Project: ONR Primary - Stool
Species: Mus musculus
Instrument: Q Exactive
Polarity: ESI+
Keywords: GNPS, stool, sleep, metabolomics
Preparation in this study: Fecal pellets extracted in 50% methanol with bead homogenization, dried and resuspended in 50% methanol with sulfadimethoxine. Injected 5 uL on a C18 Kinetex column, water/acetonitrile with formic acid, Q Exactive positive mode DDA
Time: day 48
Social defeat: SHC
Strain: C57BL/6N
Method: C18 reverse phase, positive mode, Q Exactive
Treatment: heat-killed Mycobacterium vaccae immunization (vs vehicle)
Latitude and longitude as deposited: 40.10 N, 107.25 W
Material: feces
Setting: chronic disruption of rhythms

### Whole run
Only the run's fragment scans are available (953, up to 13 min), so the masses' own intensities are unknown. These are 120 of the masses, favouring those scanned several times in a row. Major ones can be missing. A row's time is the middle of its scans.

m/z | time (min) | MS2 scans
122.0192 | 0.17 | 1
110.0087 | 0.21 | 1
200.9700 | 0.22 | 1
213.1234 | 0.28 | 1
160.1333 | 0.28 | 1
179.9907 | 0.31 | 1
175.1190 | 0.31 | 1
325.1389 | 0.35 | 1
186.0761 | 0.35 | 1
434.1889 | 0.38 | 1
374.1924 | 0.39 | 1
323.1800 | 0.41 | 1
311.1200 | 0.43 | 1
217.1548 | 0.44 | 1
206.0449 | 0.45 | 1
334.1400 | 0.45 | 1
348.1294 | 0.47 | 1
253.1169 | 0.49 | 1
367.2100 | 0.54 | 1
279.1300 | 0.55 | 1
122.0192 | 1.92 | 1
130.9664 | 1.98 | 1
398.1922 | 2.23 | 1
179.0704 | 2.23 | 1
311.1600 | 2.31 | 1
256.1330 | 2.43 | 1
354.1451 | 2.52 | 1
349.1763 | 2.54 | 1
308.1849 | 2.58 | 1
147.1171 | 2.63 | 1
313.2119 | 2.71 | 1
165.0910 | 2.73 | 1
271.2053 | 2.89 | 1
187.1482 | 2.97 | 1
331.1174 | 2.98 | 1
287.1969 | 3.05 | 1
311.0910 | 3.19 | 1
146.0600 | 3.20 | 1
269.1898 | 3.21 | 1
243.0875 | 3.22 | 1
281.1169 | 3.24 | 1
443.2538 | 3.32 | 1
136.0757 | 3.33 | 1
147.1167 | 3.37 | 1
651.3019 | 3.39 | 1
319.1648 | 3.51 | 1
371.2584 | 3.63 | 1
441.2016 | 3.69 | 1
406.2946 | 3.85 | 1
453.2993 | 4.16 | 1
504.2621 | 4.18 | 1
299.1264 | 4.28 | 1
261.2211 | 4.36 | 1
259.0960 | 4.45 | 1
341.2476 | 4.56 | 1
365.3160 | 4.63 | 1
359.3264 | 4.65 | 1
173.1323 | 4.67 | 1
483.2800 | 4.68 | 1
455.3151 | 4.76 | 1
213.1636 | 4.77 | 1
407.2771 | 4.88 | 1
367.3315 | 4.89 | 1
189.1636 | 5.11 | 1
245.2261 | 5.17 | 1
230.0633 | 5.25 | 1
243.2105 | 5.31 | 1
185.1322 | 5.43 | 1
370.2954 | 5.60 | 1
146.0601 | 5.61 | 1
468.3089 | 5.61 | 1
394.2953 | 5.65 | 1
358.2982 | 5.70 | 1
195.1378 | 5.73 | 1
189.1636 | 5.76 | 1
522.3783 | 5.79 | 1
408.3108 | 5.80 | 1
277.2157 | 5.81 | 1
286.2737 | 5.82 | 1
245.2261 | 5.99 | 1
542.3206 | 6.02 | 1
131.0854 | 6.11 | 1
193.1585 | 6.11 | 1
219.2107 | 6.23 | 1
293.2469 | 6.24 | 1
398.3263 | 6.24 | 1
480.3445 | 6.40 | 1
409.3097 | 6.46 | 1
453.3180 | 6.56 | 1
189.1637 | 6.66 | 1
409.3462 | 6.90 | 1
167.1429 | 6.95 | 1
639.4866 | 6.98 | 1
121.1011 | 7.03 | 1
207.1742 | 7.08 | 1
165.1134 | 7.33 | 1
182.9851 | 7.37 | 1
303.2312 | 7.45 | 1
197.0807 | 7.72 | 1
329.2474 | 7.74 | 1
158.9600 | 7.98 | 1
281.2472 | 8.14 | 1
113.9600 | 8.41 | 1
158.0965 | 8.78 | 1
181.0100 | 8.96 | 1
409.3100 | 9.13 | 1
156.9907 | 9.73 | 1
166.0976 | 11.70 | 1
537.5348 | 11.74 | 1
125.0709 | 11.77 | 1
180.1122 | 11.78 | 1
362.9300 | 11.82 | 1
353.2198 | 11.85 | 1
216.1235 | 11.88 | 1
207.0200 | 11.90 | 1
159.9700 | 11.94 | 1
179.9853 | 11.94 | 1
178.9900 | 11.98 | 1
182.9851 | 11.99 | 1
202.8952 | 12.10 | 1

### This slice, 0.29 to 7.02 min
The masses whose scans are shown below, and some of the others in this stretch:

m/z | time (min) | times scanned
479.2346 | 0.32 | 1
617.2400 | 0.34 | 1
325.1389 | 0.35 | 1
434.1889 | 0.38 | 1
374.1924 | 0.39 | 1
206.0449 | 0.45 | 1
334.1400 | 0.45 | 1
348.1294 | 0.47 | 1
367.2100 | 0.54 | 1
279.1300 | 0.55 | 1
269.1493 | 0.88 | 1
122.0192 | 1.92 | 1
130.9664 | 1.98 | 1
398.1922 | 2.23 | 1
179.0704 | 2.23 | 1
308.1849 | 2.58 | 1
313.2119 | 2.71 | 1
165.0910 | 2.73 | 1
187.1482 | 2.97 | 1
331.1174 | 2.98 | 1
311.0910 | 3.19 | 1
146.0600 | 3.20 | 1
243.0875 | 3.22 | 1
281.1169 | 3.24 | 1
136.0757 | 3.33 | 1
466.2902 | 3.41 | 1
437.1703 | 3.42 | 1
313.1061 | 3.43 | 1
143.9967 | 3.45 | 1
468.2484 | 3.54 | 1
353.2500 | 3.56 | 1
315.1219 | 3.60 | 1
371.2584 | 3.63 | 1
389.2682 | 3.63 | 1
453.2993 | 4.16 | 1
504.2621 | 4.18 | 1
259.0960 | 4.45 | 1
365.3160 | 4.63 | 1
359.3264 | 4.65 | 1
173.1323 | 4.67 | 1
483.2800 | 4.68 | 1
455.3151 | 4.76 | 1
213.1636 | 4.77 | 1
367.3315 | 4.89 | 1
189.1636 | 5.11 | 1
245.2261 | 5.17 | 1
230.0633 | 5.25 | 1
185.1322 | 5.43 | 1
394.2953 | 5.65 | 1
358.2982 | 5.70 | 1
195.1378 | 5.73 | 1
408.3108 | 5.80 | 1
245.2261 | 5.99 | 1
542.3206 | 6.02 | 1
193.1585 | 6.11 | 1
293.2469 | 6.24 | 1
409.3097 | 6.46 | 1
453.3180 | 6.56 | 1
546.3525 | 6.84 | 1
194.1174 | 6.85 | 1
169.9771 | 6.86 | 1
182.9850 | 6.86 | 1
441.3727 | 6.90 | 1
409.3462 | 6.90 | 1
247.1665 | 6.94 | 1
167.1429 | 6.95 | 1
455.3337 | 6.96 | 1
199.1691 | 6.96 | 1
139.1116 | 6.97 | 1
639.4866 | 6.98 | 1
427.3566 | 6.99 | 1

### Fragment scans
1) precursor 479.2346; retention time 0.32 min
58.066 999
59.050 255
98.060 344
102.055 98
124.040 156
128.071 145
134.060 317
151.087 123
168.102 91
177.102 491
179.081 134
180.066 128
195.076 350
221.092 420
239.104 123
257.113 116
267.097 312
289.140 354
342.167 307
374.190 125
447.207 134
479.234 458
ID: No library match. Tentative formulas, best first: C19H35N4O10+, score 0.20. Small ions: 151.087 C8H11N2O+, 128.071 C6H10NO2+, 124.040 C6H6NO2+, 102.055 C4H8NO2+, 98.060 C5H8NO+, 59.050 C3H7O+, 58.066 C3H8N+.

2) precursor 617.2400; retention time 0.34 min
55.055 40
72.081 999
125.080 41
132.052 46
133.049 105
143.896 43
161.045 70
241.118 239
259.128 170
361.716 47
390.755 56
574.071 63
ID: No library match. No confident formula. Small ions: 161.045 C6H9O5+, 72.081 C4H10N+.

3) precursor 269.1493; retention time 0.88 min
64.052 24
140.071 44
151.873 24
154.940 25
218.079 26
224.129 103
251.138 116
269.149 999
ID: C13H21N2O4+; most likely C13H20N2O4 as [M+H]+. No structure assigned. Estimated probability 0.72.
Fragment ions: 140.071: C7H10NO2+; 224.129: C12H18NO3+; 251.138: C13H19N2O3+; 269.149: C13H21N2O4+ precursor

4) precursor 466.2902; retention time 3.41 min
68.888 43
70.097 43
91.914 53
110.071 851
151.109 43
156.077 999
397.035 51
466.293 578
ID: C24H40N3O6+; most likely C24H39N3O6 as [M+H]+. No structure assigned. This scan alone may not settle the call. Estimated probability 0.74.
Fragment ions: 110.071: C5H8N3+; 151.109: C5H15N2O3+; 156.077: C6H10N3O2+; 466.293: C24H40N3O6+ precursor

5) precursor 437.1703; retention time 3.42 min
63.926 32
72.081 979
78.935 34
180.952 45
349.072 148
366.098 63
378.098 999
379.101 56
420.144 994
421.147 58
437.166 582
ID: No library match. Tentative formulas, best first: C24H25N2O6+, score 0.75; C21H26FN2O7+, score 0.17. Under C24H25N2O6+: fragments: 420.144 C24H22NO6+, 378.098 C21H16NO6+, 366.098 C20H16NO6+, 349.072 C20H13O6+, 72.081 C4H10N+. Precursor loses NH3 to 420.144, C3H9N to 378.098.

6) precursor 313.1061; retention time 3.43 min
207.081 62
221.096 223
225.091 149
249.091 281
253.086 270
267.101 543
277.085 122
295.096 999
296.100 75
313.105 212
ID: C18H17O5+; most likely C18H16O5 as [M+H]+. No structure assigned. Estimated probability 0.90.
Fragment ions: 207.081: C15H11O+; 221.096: C16H13O+; 225.091: C15H13O2+; 249.091: C17H13O2+; 253.086: C16H13O3+; 267.101: C17H15O3+; 277.085: C18H13O3+; 295.096: C18H15O4+; 313.105: C18H17O5+ precursor

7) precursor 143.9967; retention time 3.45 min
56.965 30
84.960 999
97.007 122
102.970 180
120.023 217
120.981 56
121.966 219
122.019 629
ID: Likely inorganic or metal-containing ion. This scan alone may not settle the call. Estimated probability 0.78.

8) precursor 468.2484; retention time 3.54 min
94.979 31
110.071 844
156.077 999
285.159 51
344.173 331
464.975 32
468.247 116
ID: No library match. Tentative formulas, best first: C26H34N3O5+, score 0.68. The first would be C26H33N3O5 as [M+H]+. Under C26H34N3O5+: fragments: 285.159 C17H21N2O2+, 156.077 C6H10N3O2+, 110.071 C5H8N3+.

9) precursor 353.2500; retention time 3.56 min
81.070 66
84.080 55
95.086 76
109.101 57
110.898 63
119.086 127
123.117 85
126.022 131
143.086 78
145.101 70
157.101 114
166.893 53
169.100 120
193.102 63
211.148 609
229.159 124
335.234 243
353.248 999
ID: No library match. No confident formula. Small ions: 145.101 C11H13+, 143.086 C11H11+, 123.117 C9H15+, 119.086 C9H11+, 109.101 C8H13+, 95.086 C7H11+, 84.080 C5H10N+, 81.070 C6H9+.

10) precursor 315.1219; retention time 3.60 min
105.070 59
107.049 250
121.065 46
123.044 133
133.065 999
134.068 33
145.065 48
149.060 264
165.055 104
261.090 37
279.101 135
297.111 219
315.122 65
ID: C18H19O5+; most likely C18H18O5 as [M+H]+. No structure assigned. Estimated probability 0.99.
Fragment ions: 105.070: C8H9+; 107.049: C7H7O+; 121.065: C8H9O+; 123.044: C7H7O2+; 133.065: C9H9O+; 145.065: C10H9O+; 149.060: C9H9O2+; 165.055: C9H9O3+; 279.101: C18H15O3+; 297.111: C18H17O4+; 315.122: C18H19O5+ precursor
Structure candidates for C18H18O5 [M+H]+, most likely first: 5-Hydroxyenterolactone, O=C1OCC(Cc2cccc(O)c2)C1Cc1cc(O)cc(O)c1: 0.26; 4'-Hydroxyenterolactone, O=C1OCC(Cc2ccc(O)c(O)c2)C1Cc1cccc(O)c1: 0.10; 4-Hydroxyenterolactone, O=C1OCC(Cc2cccc(O)c2)C1Cc1ccc(O)c(O)c1: 0.08; 6'-Hydroxyenterolactone, O=C1OCC(Cc2cc(O)ccc2O)C1Cc1cccc(O)c1: 0.04; 6-Hydroxyenterolactone, O=C1OCC(Cc2cccc(O)c2)C1Cc1cc(O)ccc1O: 0.04; not listed: 0.48

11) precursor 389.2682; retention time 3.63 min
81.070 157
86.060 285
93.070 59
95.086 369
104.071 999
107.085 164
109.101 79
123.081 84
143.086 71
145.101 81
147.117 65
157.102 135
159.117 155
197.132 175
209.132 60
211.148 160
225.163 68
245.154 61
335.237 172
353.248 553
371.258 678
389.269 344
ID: Ion formula probably C24H37O4+. Estimated probability 0.76. Likely class: Steroids and steroid derivatives.
Fragment ions: 81.070: C6H9+; 93.070: C7H9+; 95.086: C7H11+; 107.085: C8H11+; 109.101: C8H13+; 123.081: C8H11O+; 143.086: C11H11+; 145.101: C11H13+; 147.117: C11H15+; 157.102: C12H13+; 159.117: C12H15+; 197.132: C15H17+; 209.132: C16H17+; 211.148: C16H19+; 225.163: C17H21+; 245.154: C16H21O2+; 335.237: C24H31O+; 353.248: C24H33O2+; 371.258: C24H35O3+; 389.269: C24H37O4+ precursor

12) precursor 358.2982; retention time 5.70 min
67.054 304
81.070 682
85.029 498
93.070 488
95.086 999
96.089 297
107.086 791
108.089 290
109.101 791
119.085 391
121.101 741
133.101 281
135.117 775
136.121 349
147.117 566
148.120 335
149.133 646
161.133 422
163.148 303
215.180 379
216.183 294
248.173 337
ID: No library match. No confident formula. Small ions: 149.133 C11H17+, 147.117 C11H15+, 135.117 C10H15+, 133.101 C10H13+, 121.101 C9H13+, 119.085 C9H11+, 109.101 C8H13+, 107.086 C8H11+, 95.086 C7H11+, 93.070 C7H9+, 85.029 C4H5O2+, 81.070 C6H9+, 67.054 C5H7+.

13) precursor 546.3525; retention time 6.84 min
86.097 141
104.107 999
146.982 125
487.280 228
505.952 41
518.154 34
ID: Tentatively the lipid LPC 18:0 (C26H54NO7P, [M+Na]+). Estimated probability 0.62.
Fragment ions: 86.097: C5H12N+; 104.107: C5H14NO+; 146.982: C2H5NaO4P+; 487.280: C23H45NaO7P+

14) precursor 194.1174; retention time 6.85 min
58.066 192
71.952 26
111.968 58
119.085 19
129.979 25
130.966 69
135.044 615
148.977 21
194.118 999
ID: Tentatively (4-carboxyphenyl)methyl-trimethylazanium, C[N+](C)(C)Cc1ccc(C(=O)O)cc1 (C11H16NO2, [M]+). Estimated probability 0.57.
Fragment ions: 58.066: C3H8N+; 135.044: C8H7O2+; 194.118: C11H16NO2+ precursor
Structure candidates for C11H16NO2 [M]+, most likely first: (4-carboxyphenyl)methyl-trimethylazanium, C[N+](C)(C)Cc1ccc(C(=O)O)cc1: 0.57; (3-carboxyphenyl)methyl-trimethylazanium, C[N+](C)(C)Cc1cccc(C(=O)O)c1: 0.06; not listed: 0.37

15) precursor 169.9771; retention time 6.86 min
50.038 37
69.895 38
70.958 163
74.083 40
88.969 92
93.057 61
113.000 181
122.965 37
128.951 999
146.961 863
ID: Likely inorganic or metal-containing ion. Estimated probability 0.80.

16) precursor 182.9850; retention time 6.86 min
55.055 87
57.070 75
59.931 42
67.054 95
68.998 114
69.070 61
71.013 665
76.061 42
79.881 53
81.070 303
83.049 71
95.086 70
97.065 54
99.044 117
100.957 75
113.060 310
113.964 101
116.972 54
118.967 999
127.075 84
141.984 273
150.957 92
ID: Likely inorganic or metal-containing ion. This scan alone may not settle the call. Estimated probability 0.78.

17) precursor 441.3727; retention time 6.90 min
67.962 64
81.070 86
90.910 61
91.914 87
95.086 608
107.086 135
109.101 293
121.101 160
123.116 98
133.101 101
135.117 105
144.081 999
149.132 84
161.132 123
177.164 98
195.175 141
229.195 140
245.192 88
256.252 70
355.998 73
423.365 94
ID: C30H49O2+; most likely C30H48O2 as [M+H]+. No structure assigned. Estimated probability 0.72. Likely class: Prenol lipids. This scan alone may not settle the call.
Fragment ions: 81.070: C6H9+; 95.086: C7H11+; 107.086: C8H11+; 109.101: C8H13+; 121.101: C9H13+; 123.116: C9H15+; 133.101: C10H13+; 135.117: C10H15+; 149.132: C11H17+; 161.132: C12H17+; 177.164: C13H21+; 195.175: C13H23O+; 229.195: C17H25+
Structure candidates, most likely first: Soyaspongenol C, CC1(C)C=CC2(C)CCC3(C)C(=CCC4C5(C)CCC(O)C(C)(CO)C5CCC43C)C2C1 as [M+H]+: 0.24; soyasapogenol B, CC1(C)CC(O)C2(C)CCC3(C)C(=CCC4C5(C)CCC(O)C(C)(CO)C5CCC43C)C2C1 as [M+H-H2O]+: 0.06; CC1C(=O)CCC2C1(C)CCC1C2(C)CCC2(C)C3CC(C)(CO)CCC3(CO)CCC12C as [M+H-H2O]+: 0.03; not listed: 0.67

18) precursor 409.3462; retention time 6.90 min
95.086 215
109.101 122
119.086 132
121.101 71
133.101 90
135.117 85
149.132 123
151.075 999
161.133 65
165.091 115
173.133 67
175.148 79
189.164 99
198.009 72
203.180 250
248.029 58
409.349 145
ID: Composition C29H45O+; not identified further. This scan alone may not settle the call. Some main peaks are unassigned, so the spectrum may be mixed.

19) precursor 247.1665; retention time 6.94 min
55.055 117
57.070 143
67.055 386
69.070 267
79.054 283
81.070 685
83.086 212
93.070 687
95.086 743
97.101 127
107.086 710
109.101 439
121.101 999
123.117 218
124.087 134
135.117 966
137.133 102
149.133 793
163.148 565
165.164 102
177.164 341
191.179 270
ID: Ion formula probably C16H23O2+. Estimated probability 0.89.
Fragment ions: 55.055: C4H7+; 57.070: C4H9+; 67.055: C5H7+; 69.070: C5H9+; 79.054: C6H7+; 81.070: C6H9+; 83.086: C6H11+; 93.070: C7H9+; 95.086: C7H11+; 97.101: C7H13+; 107.086: C8H11+; 109.101: C8H13+; 121.101: C9H13+; 123.117: C9H15+; 135.117: C10H15+; 137.133: C10H17+; 149.133: C11H17+; 163.148: C12H19+; 165.164: C12H21+; 177.164: C13H21+; 191.179: C14H23+

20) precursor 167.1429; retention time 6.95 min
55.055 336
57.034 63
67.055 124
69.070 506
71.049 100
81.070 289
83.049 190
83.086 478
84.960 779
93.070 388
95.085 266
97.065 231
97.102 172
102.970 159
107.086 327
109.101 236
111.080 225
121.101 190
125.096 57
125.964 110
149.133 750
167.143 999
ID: Composition C11H19O+; not identified further. Estimated probability 1.00.
Fragment ions: 55.055: C4H7+; 57.034: C3H5O+; 67.055: C5H7+; 69.070: C5H9+; 71.049: C4H7O+; 81.070: C6H9+; 83.049: C5H7O+; 83.086: C6H11+; 93.070: C7H9+; 95.085: C7H11+; 97.065: C6H9O+; 97.102: C7H13+; 107.086: C8H11+; 109.101: C8H13+; 111.080: C7H11O+; 121.101: C9H13+; 125.096: C8H13O+; 149.133: C11H17+; 167.143: C11H19O+ precursor

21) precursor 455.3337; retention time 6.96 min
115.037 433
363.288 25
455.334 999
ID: C24H48NaO6+; most likely C24H48O6 as [M+Na]+. No structure assigned. Estimated probability 1.00.
Fragment ions: 115.037: C3H8NaO3+; 455.334: C24H48NaO6+ precursor

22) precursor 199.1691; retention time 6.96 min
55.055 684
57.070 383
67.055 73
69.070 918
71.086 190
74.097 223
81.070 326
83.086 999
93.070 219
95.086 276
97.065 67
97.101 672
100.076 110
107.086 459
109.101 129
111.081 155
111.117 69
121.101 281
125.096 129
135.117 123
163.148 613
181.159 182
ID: Composition C12H23O2+; not identified further. Estimated probability 1.00.
Fragment ions: 55.055: C4H7+; 57.070: C4H9+; 67.055: C5H7+; 69.070: C5H9+; 71.086: C5H11+; 81.070: C6H9+; 83.086: C6H11+; 93.070: C7H9+; 95.086: C7H11+; 97.065: C6H9O+; 97.101: C7H13+; 107.086: C8H11+; 109.101: C8H13+; 111.081: C7H11O+; 111.117: C8H15+; 121.101: C9H13+; 125.096: C8H13O+; 135.117: C10H15+; 163.148: C12H19+; 181.159: C12H21O+

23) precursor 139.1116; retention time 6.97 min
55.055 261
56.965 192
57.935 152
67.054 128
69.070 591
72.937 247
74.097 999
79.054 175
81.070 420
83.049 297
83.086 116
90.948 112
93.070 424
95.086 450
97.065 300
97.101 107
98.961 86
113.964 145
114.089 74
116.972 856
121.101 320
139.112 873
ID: Composition C9H15O+; not identified further. Estimated probability 1.00.
Fragment ions: 55.055: C4H7+; 67.054: C5H7+; 69.070: C5H9+; 79.054: C6H7+; 81.070: C6H9+; 83.049: C5H7O+; 83.086: C6H11+; 93.070: C7H9+; 95.086: C7H11+; 97.065: C6H9O+; 97.101: C7H13+; 121.101: C9H13+; 139.112: C9H15O+ precursor
Structure candidates, most likely first: Trans,cis-2,6-Nonadienal, CCC=CCCC=CC=O as [M+H]+: 0.06; 4-Hydroxynonenal, CCCCCC(O)C=CC=O as [M+H-H2O]+: 0.05; 2-prop-2-enylcyclohexan-1-one, C=CCC1CCCCC1=O as [M+H]+: 0.03; not listed: 0.86

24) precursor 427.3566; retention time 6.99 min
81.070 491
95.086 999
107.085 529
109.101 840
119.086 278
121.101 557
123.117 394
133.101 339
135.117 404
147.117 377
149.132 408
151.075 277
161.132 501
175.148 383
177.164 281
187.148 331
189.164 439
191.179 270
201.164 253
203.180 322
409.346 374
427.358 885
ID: Composition C29H47O2+; not identified further. Estimated probability 0.97.
Fragment ions: 81.070: C6H9+; 95.086: C7H11+; 107.085: C8H11+; 109.101: C8H13+; 119.086: C9H11+; 121.101: C9H13+; 123.117: C9H15+; 133.101: C10H13+; 135.117: C10H15+; 147.117: C11H15+; 149.132: C11H17+; 151.075: C9H11O2+; 161.132: C12H17+; 175.148: C13H19+; 177.164: C13H21+; 187.148: C14H19+; 189.164: C14H21+; 191.179: C14H23+; 201.164: C15H21+; 203.180: C15H23+; 409.346: C29H45O+; 427.358: C29H47O2+ precursor

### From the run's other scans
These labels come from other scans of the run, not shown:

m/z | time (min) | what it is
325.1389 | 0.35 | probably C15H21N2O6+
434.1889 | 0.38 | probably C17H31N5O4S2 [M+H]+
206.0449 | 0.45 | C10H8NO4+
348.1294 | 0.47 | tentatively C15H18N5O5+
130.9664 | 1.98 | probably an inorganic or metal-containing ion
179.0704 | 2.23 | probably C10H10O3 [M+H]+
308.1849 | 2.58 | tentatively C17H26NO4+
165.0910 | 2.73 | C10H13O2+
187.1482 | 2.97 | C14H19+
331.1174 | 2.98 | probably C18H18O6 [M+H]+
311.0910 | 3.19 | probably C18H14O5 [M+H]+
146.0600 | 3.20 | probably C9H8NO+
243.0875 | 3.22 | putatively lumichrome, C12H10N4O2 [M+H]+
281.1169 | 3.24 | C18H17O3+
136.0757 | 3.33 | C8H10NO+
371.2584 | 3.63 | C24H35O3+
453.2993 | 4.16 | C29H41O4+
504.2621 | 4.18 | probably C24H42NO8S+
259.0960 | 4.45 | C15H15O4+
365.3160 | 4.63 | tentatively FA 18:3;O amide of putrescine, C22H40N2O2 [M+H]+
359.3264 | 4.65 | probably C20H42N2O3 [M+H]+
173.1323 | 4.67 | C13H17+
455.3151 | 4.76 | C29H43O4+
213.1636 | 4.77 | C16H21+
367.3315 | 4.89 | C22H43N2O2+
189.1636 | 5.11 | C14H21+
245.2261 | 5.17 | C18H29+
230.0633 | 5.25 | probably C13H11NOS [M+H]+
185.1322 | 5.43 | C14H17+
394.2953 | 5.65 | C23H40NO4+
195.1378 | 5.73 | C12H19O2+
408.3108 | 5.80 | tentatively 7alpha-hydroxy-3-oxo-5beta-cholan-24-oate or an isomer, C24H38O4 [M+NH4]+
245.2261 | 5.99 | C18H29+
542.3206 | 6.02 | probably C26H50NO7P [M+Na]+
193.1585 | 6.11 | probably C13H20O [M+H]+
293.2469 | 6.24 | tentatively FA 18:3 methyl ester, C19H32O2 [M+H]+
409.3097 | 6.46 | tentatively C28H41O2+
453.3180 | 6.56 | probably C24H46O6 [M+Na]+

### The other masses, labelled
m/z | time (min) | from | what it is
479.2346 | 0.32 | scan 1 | no label
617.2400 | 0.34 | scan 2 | no label
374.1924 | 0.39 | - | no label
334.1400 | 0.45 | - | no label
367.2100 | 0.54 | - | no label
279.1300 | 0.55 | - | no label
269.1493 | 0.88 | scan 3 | probably C13H20N2O4 [M+H]+
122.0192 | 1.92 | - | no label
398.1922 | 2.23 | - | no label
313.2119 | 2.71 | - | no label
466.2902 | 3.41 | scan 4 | probably C24H39N3O6 [M+H]+
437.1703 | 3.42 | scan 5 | no label
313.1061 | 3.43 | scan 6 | probably C18H16O5 [M+H]+
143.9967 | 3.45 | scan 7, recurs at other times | probably an inorganic or metal-containing ion (perhaps background, or a peak's tail)
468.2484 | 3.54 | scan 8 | no label
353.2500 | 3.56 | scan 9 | no label
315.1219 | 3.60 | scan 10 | probably C18H18O5 [M+H]+
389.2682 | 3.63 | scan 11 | tentatively C24H37O4+
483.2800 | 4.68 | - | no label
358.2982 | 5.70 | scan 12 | no label
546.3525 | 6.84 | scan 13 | tentatively LPC 18:0, C26H54NO7P [M+Na]+
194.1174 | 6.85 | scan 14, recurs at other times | tentatively (4-carboxyphenyl)methyl-trimethylazanium, C11H16NO2 [M]+, usually a lab contaminant (perhaps background, or a peak's tail)
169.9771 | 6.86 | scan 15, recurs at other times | probably an inorganic or metal-containing ion (perhaps background, or a peak's tail)
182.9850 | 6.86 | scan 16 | probably an inorganic or metal-containing ion
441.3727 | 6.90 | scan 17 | probably C30H48O2 [M+H]+
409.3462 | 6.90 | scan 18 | probably C29H45O+ (the spectrum may be mixed)
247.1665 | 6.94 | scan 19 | tentatively C16H23O2+
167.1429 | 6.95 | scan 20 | C11H19O+
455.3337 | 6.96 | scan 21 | probably C24H48O6 [M+Na]+
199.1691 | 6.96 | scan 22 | C12H23O2+
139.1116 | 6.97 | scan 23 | C9H15O+
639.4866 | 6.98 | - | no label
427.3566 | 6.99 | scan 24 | C29H47O2+